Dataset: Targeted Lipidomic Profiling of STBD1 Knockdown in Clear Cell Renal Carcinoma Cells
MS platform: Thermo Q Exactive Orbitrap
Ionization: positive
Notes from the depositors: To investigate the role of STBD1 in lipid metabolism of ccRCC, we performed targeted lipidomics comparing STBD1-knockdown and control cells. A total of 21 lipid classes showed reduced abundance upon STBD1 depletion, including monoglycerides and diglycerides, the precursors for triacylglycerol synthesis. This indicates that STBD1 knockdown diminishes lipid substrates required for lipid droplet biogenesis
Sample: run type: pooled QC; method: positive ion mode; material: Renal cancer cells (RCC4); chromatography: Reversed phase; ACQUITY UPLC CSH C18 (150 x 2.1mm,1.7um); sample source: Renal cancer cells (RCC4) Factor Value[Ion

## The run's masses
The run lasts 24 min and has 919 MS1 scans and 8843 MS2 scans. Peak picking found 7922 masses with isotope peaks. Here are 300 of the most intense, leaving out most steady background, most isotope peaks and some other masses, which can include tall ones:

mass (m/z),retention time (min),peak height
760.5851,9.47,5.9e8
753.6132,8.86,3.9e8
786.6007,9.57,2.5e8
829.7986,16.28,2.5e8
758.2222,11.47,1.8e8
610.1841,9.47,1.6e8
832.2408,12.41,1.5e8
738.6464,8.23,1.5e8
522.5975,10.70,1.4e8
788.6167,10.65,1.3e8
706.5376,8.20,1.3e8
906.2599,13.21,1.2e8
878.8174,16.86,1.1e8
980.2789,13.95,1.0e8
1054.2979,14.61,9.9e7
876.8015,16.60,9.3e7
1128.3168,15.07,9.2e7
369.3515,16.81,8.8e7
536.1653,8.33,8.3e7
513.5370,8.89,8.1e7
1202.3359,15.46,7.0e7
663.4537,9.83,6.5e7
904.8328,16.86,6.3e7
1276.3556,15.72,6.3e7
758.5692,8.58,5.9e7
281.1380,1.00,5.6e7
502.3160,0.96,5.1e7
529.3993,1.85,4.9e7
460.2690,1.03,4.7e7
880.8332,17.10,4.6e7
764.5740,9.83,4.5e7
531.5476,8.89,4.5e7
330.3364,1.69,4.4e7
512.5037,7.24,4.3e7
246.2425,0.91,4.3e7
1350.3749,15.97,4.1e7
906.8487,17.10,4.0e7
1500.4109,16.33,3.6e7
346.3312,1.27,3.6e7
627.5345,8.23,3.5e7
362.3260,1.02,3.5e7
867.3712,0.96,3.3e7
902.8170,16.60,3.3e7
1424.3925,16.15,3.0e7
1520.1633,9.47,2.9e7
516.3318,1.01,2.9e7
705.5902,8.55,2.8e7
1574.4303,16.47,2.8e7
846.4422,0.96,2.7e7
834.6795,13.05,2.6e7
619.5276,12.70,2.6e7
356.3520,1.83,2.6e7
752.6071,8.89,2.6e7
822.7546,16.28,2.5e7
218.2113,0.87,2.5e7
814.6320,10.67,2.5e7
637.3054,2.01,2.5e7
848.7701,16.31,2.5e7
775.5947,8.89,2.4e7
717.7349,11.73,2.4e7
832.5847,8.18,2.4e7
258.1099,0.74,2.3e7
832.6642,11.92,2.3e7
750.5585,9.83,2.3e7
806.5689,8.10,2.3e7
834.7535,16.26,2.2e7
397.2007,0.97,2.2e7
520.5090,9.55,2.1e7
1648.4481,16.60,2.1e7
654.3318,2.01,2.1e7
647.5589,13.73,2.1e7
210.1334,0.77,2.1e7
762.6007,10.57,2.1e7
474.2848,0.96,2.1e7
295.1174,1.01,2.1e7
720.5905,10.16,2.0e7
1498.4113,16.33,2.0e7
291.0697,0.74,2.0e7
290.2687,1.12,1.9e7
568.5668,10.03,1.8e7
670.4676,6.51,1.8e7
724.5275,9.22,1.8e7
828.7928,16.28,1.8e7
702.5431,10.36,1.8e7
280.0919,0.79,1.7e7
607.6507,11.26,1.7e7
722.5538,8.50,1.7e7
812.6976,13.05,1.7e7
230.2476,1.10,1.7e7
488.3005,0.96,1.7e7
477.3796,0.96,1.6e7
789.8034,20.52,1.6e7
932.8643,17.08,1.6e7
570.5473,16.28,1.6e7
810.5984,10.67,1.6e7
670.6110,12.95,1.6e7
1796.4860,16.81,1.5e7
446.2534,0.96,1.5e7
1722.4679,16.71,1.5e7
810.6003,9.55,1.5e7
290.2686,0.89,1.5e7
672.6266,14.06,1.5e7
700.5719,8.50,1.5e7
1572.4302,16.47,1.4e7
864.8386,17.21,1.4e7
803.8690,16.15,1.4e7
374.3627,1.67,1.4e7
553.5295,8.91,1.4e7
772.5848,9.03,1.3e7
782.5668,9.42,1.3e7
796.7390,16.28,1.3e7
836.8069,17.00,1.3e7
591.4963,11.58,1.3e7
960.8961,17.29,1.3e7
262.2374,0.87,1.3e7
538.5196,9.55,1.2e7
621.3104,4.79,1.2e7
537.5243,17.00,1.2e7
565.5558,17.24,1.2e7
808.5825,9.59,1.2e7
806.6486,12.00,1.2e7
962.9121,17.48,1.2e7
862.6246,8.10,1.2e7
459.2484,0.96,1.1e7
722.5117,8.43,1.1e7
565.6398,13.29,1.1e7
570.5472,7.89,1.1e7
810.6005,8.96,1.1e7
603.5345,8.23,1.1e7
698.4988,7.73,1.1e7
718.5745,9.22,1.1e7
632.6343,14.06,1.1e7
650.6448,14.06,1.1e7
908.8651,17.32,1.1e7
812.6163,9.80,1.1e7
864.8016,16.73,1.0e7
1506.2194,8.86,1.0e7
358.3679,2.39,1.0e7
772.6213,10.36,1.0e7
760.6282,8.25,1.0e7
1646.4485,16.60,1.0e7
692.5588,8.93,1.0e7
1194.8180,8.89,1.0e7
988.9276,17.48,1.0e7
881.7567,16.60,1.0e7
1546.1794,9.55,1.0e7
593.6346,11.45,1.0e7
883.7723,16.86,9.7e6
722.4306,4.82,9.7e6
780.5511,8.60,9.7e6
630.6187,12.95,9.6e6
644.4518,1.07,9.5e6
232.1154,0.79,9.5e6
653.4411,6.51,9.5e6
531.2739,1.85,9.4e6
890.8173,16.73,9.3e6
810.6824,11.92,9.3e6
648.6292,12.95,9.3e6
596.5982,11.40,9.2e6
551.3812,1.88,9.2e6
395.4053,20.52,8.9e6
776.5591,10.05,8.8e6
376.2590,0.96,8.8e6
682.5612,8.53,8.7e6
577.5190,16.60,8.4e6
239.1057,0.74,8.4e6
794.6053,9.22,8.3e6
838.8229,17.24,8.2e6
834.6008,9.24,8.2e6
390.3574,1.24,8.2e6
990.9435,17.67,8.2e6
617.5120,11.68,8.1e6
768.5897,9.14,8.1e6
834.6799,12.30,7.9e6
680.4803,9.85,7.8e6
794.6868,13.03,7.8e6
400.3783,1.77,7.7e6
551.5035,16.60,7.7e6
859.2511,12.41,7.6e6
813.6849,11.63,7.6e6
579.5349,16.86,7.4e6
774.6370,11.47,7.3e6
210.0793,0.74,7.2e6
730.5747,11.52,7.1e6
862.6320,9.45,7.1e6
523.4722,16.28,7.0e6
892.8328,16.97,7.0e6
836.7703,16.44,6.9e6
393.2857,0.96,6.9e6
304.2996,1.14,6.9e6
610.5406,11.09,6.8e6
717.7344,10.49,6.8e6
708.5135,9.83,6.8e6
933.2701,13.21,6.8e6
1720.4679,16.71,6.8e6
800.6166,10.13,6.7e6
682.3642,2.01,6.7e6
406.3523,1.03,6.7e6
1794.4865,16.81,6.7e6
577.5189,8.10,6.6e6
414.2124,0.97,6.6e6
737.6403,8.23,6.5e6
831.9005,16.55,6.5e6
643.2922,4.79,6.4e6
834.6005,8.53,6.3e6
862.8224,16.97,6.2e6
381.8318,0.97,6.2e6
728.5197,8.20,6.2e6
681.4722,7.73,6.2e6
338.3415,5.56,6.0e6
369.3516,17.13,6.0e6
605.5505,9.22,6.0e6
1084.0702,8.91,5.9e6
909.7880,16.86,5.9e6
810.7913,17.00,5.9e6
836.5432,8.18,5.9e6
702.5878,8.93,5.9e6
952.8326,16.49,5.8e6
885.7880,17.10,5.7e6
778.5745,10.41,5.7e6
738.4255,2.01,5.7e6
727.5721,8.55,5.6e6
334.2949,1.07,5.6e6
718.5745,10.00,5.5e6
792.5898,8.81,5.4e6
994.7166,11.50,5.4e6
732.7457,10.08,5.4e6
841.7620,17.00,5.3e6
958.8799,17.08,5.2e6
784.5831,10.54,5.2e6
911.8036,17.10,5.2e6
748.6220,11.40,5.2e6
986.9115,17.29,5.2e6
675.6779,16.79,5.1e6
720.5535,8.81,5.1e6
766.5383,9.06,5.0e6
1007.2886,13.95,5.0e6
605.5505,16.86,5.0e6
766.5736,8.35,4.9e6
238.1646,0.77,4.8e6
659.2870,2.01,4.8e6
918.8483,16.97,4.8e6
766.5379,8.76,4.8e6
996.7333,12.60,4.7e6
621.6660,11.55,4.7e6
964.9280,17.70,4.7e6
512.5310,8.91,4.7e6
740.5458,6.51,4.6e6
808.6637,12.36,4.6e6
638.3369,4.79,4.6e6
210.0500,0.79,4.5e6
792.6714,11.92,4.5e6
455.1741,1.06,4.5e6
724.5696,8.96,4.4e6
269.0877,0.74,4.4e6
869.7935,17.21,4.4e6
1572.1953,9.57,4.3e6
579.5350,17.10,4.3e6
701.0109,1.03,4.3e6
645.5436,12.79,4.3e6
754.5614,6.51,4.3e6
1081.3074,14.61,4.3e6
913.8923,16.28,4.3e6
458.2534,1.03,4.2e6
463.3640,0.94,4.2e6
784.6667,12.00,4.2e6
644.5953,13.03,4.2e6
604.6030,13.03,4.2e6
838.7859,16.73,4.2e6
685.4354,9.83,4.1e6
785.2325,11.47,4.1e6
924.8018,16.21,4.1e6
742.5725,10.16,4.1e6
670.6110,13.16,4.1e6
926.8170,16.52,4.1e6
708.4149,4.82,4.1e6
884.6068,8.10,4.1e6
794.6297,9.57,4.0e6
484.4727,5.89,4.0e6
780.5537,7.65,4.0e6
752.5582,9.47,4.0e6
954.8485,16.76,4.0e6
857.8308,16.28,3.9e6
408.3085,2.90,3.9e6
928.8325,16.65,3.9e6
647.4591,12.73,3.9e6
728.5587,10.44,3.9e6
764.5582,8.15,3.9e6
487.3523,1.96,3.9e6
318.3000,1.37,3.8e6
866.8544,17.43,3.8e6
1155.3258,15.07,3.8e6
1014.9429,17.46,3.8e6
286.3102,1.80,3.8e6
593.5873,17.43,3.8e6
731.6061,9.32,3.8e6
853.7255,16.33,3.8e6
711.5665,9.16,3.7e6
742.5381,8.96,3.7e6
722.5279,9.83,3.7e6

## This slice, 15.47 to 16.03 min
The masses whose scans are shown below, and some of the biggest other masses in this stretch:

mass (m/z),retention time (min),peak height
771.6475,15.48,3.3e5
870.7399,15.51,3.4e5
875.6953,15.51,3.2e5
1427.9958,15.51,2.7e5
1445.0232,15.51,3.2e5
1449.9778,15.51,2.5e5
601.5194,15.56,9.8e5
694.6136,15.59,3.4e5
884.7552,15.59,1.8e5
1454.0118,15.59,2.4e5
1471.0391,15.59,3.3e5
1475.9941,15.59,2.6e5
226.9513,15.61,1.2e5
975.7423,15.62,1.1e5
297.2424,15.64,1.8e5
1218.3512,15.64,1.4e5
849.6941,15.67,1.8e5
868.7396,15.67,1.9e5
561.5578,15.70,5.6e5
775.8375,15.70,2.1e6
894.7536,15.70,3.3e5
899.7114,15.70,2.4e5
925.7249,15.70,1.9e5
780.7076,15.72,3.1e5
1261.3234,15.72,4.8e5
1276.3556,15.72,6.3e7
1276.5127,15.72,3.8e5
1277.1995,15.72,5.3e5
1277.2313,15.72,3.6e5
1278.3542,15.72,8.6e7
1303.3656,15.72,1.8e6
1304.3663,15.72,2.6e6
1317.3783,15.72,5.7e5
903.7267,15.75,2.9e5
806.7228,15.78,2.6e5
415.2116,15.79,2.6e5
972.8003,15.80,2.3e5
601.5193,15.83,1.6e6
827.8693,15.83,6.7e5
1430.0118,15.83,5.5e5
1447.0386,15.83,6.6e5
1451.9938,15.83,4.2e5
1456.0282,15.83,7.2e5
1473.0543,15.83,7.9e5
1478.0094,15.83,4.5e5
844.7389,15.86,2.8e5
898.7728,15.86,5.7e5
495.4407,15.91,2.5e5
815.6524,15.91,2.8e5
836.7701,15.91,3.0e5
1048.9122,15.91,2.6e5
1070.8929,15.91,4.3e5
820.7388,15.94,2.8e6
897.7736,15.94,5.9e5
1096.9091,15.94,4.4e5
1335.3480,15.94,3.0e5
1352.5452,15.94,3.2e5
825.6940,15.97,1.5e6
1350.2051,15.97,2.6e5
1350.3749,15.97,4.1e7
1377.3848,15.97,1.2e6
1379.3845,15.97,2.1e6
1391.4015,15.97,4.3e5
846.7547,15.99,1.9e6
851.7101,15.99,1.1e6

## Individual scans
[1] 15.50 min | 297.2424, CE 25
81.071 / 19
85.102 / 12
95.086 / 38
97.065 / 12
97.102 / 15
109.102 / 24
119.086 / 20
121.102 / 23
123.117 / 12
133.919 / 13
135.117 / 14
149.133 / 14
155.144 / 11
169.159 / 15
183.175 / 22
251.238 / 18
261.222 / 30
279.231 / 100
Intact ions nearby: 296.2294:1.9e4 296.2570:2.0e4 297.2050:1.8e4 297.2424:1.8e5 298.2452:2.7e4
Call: The ion is C18H33O3+.
Peaks: 261.222 = C18H29O+ loss of 2 H2O | 251.238 = C17H31O+ loss of CH2O2 | 183.175 = C12H23O+ | 169.159 = C11H21O+ | 155.144 = C10H19O+ | 149.133 = C11H17+ | 135.117 = C10H15+ | 123.117 = C9H15+ | 121.102 = C9H13+ | 119.086 = C9H11+ | 109.102 = C8H13+ | 97.102 = C7H13+ | 97.065 = C6H9O+ | 95.086 = C7H11+ | 85.102 = C6H13+ | 81.071 = C6H9+

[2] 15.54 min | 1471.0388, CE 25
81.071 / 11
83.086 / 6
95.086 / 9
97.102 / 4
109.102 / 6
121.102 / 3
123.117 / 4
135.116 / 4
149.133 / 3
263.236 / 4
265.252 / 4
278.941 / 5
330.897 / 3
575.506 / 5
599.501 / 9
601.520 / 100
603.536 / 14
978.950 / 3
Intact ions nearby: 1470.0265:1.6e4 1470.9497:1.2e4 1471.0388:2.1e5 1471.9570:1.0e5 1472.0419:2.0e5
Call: The ion is C81H150NO17P2+. Much of the strong signal is not assigned to this ion.

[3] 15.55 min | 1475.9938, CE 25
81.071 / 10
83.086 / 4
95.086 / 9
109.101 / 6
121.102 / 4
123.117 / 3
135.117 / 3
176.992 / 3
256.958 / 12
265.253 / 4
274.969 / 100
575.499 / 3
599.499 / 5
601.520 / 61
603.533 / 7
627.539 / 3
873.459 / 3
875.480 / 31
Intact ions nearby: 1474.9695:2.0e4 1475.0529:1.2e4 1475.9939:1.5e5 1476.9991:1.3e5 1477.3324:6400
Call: Elutes with scan 2, and the two masses fit one molecule, C81H146O17P2, as [M+NH4]+ there and [M+Na]+ here. That would make the ion C81H146NaO17P2+.

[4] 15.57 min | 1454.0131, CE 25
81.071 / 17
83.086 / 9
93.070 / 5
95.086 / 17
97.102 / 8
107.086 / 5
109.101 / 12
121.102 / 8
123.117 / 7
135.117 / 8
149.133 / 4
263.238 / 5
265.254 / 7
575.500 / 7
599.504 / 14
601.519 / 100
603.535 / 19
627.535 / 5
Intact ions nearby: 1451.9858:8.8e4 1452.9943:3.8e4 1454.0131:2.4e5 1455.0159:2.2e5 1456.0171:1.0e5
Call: Elutes with scan 2, and together they fit one molecule, C81H146O17P2, as [M+NH4]+ there and [M+H]+ here. That would make the ion C81H147O17P2+.

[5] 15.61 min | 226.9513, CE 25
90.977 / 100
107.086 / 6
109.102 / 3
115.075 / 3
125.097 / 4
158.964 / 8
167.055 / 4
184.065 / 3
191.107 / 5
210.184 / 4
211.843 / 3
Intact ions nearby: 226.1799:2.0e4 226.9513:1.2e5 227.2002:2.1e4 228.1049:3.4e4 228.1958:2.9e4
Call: Likely salt cluster ion.

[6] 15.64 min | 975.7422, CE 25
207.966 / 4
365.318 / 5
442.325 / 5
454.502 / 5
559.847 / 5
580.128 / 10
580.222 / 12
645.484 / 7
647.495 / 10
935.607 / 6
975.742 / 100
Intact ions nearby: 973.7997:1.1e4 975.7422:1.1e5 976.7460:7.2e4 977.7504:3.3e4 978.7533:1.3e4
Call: Tentative composition C63H100NaO6+. A better scan would help confirm this.

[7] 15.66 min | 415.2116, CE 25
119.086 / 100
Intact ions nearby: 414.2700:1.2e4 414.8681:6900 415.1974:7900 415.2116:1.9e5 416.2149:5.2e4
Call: Tentative composition C24H31O6+.
Peaks: 119.086 = C9H11+

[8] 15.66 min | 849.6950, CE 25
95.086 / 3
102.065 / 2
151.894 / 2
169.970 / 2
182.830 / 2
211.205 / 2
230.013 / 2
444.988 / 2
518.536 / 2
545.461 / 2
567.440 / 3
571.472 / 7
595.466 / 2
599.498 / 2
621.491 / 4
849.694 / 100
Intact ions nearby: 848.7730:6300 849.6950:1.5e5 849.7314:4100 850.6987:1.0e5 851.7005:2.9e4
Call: Tentative composition C53H94NaO6+. A better scan would help confirm this.

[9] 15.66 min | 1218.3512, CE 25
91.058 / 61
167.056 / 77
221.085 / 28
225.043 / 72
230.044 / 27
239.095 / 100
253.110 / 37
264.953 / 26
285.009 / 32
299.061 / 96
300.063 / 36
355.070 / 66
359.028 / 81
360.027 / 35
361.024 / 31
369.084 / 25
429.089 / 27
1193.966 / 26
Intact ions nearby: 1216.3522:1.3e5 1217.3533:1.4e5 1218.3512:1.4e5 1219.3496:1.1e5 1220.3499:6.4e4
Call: Likely siloxane background ion.

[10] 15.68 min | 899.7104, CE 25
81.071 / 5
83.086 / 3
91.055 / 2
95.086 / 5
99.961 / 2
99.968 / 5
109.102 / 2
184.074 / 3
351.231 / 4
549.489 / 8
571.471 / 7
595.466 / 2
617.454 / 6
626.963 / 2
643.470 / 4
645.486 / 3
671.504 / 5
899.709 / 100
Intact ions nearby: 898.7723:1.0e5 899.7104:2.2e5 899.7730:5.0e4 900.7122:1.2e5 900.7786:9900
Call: Fragments with one fitting formula: 109.102 C8H13+, 95.086 C7H11+, 91.055 C7H7+, 81.071 C6H9+. Commonly read as 91.055 (benzyl or tropylium), though other structures fit.

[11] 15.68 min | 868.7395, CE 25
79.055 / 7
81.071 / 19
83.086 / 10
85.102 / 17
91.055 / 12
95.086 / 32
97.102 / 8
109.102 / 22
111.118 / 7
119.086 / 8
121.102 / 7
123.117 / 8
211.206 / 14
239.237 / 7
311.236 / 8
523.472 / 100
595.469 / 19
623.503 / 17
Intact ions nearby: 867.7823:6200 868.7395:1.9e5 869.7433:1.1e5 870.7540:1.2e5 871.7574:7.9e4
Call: The ion is C55H98NO6+.

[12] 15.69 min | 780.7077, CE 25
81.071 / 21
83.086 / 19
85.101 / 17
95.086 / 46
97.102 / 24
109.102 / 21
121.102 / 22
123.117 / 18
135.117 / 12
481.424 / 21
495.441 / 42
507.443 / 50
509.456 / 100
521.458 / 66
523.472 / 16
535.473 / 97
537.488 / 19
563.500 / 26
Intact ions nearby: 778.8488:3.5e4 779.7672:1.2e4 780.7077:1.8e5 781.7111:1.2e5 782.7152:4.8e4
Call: Lipid: TG 45:1 (C48H90O6, [M+NH4]+). Only the total of carbons and double bonds is known.
Peaks: 537.488 = C34H65O4+ | 535.473 = C34H63O4+ | 521.458 = C33H61O4+ | 507.443 = C32H59O4+ | 135.117 = C10H15+ | 123.117 = C9H15+ | 121.102 = C9H13+ | 109.102 = C8H13+ | 97.102 = C7H13+ | 95.086 = C7H11+ | 85.101 = C6H13+ | 83.086 = C6H11+ | 81.071 = C6H9+

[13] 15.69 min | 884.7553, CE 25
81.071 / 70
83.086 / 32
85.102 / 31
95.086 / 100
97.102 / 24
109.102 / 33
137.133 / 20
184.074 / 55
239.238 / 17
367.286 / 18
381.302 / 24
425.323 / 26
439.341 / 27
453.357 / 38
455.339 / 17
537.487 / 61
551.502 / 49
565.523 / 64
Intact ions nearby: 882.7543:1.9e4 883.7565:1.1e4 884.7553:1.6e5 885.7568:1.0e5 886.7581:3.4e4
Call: Fragments with one fitting formula: 137.133 C10H17+, 109.102 C8H13+, 97.102 C7H13+, 95.086 C7H11+, 85.102 C6H13+, 83.086 C6H11+, 81.071 C6H9+.

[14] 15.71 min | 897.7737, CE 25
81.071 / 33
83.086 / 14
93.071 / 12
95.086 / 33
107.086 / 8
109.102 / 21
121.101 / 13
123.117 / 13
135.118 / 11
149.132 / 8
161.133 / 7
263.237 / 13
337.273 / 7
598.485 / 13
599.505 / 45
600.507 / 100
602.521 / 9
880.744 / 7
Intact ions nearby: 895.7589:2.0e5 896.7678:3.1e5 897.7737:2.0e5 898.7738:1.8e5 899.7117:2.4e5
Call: The ion is C57H102NO6+. The selected precursor is its M+1 isotope peak.

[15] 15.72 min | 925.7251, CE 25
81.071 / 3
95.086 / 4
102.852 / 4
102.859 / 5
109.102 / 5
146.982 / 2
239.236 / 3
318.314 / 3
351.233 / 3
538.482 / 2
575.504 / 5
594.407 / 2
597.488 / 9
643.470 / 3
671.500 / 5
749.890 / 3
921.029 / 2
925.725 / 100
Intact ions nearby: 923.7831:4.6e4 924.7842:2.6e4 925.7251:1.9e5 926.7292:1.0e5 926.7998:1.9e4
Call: Tentative composition C59H98NaO6+. A better scan would help confirm this.

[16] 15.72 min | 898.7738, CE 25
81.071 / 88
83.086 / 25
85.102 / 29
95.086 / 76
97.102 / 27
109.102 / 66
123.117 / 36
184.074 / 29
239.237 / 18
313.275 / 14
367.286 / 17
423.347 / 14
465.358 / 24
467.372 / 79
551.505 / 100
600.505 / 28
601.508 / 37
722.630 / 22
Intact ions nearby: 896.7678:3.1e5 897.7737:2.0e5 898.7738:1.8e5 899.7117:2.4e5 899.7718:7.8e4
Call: Ion C53H104NO9+, likely [M+NH4]+ of C53H100O9; structure open.
Peaks: 601.508 = C35H69O7+ | 551.505 = C35H67O4+ | 367.286 = C22H39O4+ | 313.275 = C19H37O3+ | 239.237 = C16H31O+ | 123.117 = C9H15+ | 109.102 = C8H13+ | 97.102 = C7H13+ | 95.086 = C7H11+ | 85.102 = C6H13+ | 83.086 = C6H11+ | 81.071 = C6H9+

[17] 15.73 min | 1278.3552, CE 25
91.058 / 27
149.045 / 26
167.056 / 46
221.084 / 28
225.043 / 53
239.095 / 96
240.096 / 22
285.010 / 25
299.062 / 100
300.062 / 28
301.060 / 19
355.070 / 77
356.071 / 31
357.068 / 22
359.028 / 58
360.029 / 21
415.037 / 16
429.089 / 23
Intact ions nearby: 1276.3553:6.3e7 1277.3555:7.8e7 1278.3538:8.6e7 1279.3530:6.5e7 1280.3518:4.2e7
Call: Likely siloxane background ion.

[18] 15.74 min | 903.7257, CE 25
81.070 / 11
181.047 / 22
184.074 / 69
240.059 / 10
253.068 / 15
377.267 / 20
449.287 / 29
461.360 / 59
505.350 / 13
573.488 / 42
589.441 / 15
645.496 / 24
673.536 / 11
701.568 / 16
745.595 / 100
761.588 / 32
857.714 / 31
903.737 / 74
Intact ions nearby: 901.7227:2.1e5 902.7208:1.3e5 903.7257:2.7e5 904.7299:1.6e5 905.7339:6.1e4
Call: Fragments with one fitting formula: 81.070 C6H9+.

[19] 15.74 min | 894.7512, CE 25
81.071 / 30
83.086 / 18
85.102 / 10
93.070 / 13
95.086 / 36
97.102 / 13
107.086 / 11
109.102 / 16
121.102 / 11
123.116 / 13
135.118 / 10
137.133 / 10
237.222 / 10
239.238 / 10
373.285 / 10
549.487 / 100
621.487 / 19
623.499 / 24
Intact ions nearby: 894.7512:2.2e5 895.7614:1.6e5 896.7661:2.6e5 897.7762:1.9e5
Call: The ion is C57H100NO6+.
Peaks: 239.238 = C16H31O+ | 237.222 = C16H29O+ | 137.133 = C10H17+ | 135.118 = C10H15+ | 123.116 = C9H15+ | 121.102 = C9H13+ | 109.102 = C8H13+ | 107.086 = C8H11+ | 97.102 = C7H13+ | 95.086 = C7H11+ | 93.070 = C7H9+ | 85.102 = C6H13+ | 83.086 = C6H11+ | 81.071 = C6H9+

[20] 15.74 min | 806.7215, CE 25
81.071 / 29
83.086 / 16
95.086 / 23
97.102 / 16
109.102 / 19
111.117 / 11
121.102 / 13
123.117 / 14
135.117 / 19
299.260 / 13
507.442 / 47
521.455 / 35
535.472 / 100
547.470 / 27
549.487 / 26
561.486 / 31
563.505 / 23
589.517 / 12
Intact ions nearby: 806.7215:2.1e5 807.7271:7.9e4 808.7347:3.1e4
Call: [M+NH4]+ of TG 47:2, C50H92O6 (rule-based lipid annotation). Sum composition; the individual chains are not resolved.
Peaks: 563.505 = C36H67O4+ | 507.442 = C32H59O4+ | 299.260 = C18H35O3+ | 135.117 = C10H15+ | 123.117 = C9H15+ | 121.102 = C9H13+ | 111.117 = C8H15+ | 109.102 = C8H13+ | 97.102 = C7H13+ | 95.086 = C7H11+ | 83.086 = C6H11+ | 81.071 = C6H9+

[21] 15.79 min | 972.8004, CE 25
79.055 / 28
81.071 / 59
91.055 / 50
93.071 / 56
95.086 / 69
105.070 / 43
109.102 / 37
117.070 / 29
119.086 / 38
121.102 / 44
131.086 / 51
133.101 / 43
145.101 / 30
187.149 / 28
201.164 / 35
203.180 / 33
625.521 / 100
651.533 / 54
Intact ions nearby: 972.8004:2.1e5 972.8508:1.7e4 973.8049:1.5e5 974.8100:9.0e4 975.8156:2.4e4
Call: Lipid: TG 60:10 (C63H102O6, [M+NH4]+). Only the total of carbons and double bonds is known.
Peaks: 625.521 = C41H69O4+ | 203.180 = C15H23+ | 201.164 = C15H21+ | 187.149 = C14H19+ | 145.101 = C11H13+ | 133.101 = C10H13+ | 131.086 = C10H11+ | 121.102 = C9H13+ | 119.086 = C9H11+ | 117.070 = C9H9+ | 109.102 = C8H13+ | 105.070 = C8H9+ | 95.086 = C7H11+ | 93.071 = C7H9+ | 91.055 = C7H7+ | 81.071 = C6H9+ | 79.055 = C6H7+

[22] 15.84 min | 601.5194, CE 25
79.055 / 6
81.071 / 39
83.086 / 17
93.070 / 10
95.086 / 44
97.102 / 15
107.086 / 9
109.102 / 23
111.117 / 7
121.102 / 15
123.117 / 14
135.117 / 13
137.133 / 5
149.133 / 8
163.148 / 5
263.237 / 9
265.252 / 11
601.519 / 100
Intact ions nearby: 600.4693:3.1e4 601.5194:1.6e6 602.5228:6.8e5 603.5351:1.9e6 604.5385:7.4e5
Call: The ion is C39H69O4+.
Peaks: 601.519 = precursor | 263.237 = C18H31O+ | 163.148 = C12H19+ | 149.133 = C11H17+ | 137.133 = C10H17+ | 135.117 = C10H15+ | 123.117 = C9H15+ | 121.102 = C9H13+ | 111.117 = C8H15+ | 109.102 = C8H13+ | 107.086 = C8H11+ | 97.102 = C7H13+ | 95.086 = C7H11+ | 93.070 = C7H9+ | 83.086 = C6H11+ | 81.071 = C6H9+ | 79.055 = C6H7+

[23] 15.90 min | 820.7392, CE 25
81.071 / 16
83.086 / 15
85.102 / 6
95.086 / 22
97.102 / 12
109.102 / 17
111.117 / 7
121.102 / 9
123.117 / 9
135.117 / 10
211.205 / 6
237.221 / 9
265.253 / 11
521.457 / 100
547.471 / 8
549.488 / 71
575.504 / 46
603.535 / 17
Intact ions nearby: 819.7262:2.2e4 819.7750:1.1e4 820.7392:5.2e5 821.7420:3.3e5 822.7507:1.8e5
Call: Lipid: TG 48:2 (C51H94O6, [M+NH4]+). Sum composition; the individual chains are not resolved.
Peaks: 521.457 = C33H61O4+ | 237.221 = C16H29O+ | 135.117 = C10H15+ | 123.117 = C9H15+ | 121.102 = C9H13+ | 111.117 = C8H15+ | 109.102 = C8H13+ | 97.102 = C7H13+ | 95.086 = C7H11+ | 85.102 = C6H13+ | 83.086 = C6H11+ | 81.071 = C6H9+

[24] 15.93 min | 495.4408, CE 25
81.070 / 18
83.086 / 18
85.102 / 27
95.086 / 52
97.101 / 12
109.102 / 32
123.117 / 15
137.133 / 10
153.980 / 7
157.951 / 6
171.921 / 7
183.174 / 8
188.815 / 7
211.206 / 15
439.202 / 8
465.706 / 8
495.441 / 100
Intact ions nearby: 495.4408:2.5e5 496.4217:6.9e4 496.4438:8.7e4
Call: Tentative composition C31H59O4+.
Peaks: 495.441 = precursor | 211.206 = C14H27O+ | 183.174 = C12H23O+ | 137.133 = C10H17+ | 123.117 = C9H15+ | 109.102 = C8H13+ | 97.101 = C7H13+ | 95.086 = C7H11+ | 85.102 = C6H13+ | 83.086 = C6H11+ | 81.070 = C6H9+

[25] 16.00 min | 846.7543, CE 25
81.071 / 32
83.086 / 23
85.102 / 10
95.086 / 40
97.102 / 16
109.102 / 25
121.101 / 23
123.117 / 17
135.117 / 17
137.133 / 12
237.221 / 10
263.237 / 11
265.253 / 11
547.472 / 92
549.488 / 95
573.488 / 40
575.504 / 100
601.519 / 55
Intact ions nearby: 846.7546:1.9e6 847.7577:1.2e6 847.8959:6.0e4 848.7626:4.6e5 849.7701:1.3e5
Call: Level 3: TG 50:3 | C53H96O6 | [M+NH4]+. Only the total of carbons and double bonds is known.
Peaks: 265.253 = C18H33O+ | 237.221 = C16H29O+ | 137.133 = C10H17+ | 135.117 = C10H15+ | 123.117 = C9H15+ | 121.101 = C9H13+ | 109.102 = C8H13+ | 97.102 = C7H13+ | 95.086 = C7H11+ | 85.102 = C6H13+ | 83.086 = C6H11+ | 81.071 = C6H9+

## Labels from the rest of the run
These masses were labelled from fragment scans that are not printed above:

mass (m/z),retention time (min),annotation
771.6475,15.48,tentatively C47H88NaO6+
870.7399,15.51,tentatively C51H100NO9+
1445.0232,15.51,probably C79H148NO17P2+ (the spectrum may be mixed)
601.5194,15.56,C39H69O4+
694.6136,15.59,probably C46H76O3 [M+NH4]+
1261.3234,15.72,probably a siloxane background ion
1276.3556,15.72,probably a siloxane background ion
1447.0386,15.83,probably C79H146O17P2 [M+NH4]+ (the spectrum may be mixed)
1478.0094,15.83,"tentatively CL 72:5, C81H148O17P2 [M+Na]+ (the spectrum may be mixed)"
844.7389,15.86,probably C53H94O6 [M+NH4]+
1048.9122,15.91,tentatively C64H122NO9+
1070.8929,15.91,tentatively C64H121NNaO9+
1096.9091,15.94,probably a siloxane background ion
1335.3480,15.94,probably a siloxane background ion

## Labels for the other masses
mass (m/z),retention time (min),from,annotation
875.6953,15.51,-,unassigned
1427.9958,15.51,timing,probably [M+H]+ of the molecule that gives 1445.0232 (C79H144O17P2)
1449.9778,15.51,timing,probably [M+Na]+ of the molecule that gives 1445.0232 (C79H144O17P2)
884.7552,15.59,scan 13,unassigned
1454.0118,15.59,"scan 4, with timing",probably [M+H]+ of the molecule that gives 1471.0391 (C81H146O17P2)
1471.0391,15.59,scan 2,"probably C81H150NO17P2+ (the spectrum may be mixed), which with 1454.0118 and 1475.9941 fits [M+NH4]+ of C81H146O17P2"
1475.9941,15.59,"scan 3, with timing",probably [M+Na]+ of the molecule that gives 1471.0391 (C81H146O17P2)
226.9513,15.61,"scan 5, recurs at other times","probably a salt cluster ion (perhaps background, or a peak's tail)"
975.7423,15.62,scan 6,tentatively C63H100NaO6+
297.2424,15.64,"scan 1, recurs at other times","C18H33O3+ (perhaps background, or a peak's tail)"
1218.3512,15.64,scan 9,probably a siloxane background ion
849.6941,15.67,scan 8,tentatively C53H94NaO6+
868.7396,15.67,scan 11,probably C55H98NO6+
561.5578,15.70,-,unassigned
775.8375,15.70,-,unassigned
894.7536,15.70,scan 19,C57H100NO6+
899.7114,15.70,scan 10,unassigned
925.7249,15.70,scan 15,tentatively C59H98NaO6+
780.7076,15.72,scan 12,"TG 45:1, C48H90O6 [M+NH4]+"
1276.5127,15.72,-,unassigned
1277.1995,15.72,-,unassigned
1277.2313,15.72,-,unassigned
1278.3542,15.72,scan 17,probably a siloxane background ion
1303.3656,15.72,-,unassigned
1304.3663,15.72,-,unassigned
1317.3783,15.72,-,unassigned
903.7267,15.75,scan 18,unassigned
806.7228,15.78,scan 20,"TG 47:2, C50H92O6 [M+NH4]+"
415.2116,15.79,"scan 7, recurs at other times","tentatively C24H31O6+ (perhaps background, or a peak's tail)"
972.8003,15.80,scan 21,"TG 60:10, C63H102O6 [M+NH4]+"
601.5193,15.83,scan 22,C39H69O4+
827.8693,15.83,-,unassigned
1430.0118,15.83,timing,probably [M+H]+ of the molecule that gives 1447.0386 (C79H146O17P2)
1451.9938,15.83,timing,probably [M+Na]+ of the molecule that gives 1447.0386 (C79H146O17P2)
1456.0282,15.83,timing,probably [M+H]+ of the molecule that gives 1478.0094 (tentatively CL 72:5)
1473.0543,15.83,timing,probably [M+NH4]+ of the molecule that gives 1478.0094 (tentatively CL 72:5)
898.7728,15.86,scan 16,probably C53H100O9 [M+NH4]+
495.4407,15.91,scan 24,tentatively C31H59O4+
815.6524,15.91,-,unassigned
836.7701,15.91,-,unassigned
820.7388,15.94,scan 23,"TG 48:2, C51H94O6 [M+NH4]+"
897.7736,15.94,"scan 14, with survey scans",probably an isotope peak of 896.7704
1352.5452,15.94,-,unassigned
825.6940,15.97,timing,probably [M+Na]+ of the molecule that gives 820.7388 (TG 48:2)
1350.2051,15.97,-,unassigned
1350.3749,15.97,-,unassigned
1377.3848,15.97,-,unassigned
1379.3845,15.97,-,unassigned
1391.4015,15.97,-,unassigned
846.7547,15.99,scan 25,"TG 50:3, C53H96O6 [M+NH4]+"
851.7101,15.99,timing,probably [M+Na]+ of the molecule that gives 846.7547 (TG 50:3)

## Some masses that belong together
- At 15.51 min, 3 masses probably come from one molecule, C79H144O17P2: 1445.0232 [M+NH4]+, 1427.9958 [M+H]+ and 1449.9778 [M+Na]+.
- At 15.59 min, 3 masses probably come from one molecule, C81H146O17P2: 1471.0391 [M+NH4]+, 1454.0118 [M+H]+ and 1475.9941 [M+Na]+.
- At 15.83 min, 3 masses probably come from one molecule, tentatively CL 72:5 (C81H148O17P2): 1478.0094 [M+Na]+, 1456.0282 [M+H]+ and 1473.0543 [M+NH4]+.
- At 15.83 min, 3 masses probably come from one molecule, C79H146O17P2: 1447.0386 [M+NH4]+, 1430.0118 [M+H]+ and 1451.9938 [M+Na]+.
- At 15.94 min, 2 masses probably come from one molecule, TG 48:2 (C51H94O6): 820.7388 [M+NH4]+ and 825.6940 [M+Na]+.
- At 15.99 min, 2 masses probably come from one molecule, TG 50:3 (C53H96O6): 846.7547 [M+NH4]+ and 851.7101 [M+Na]+.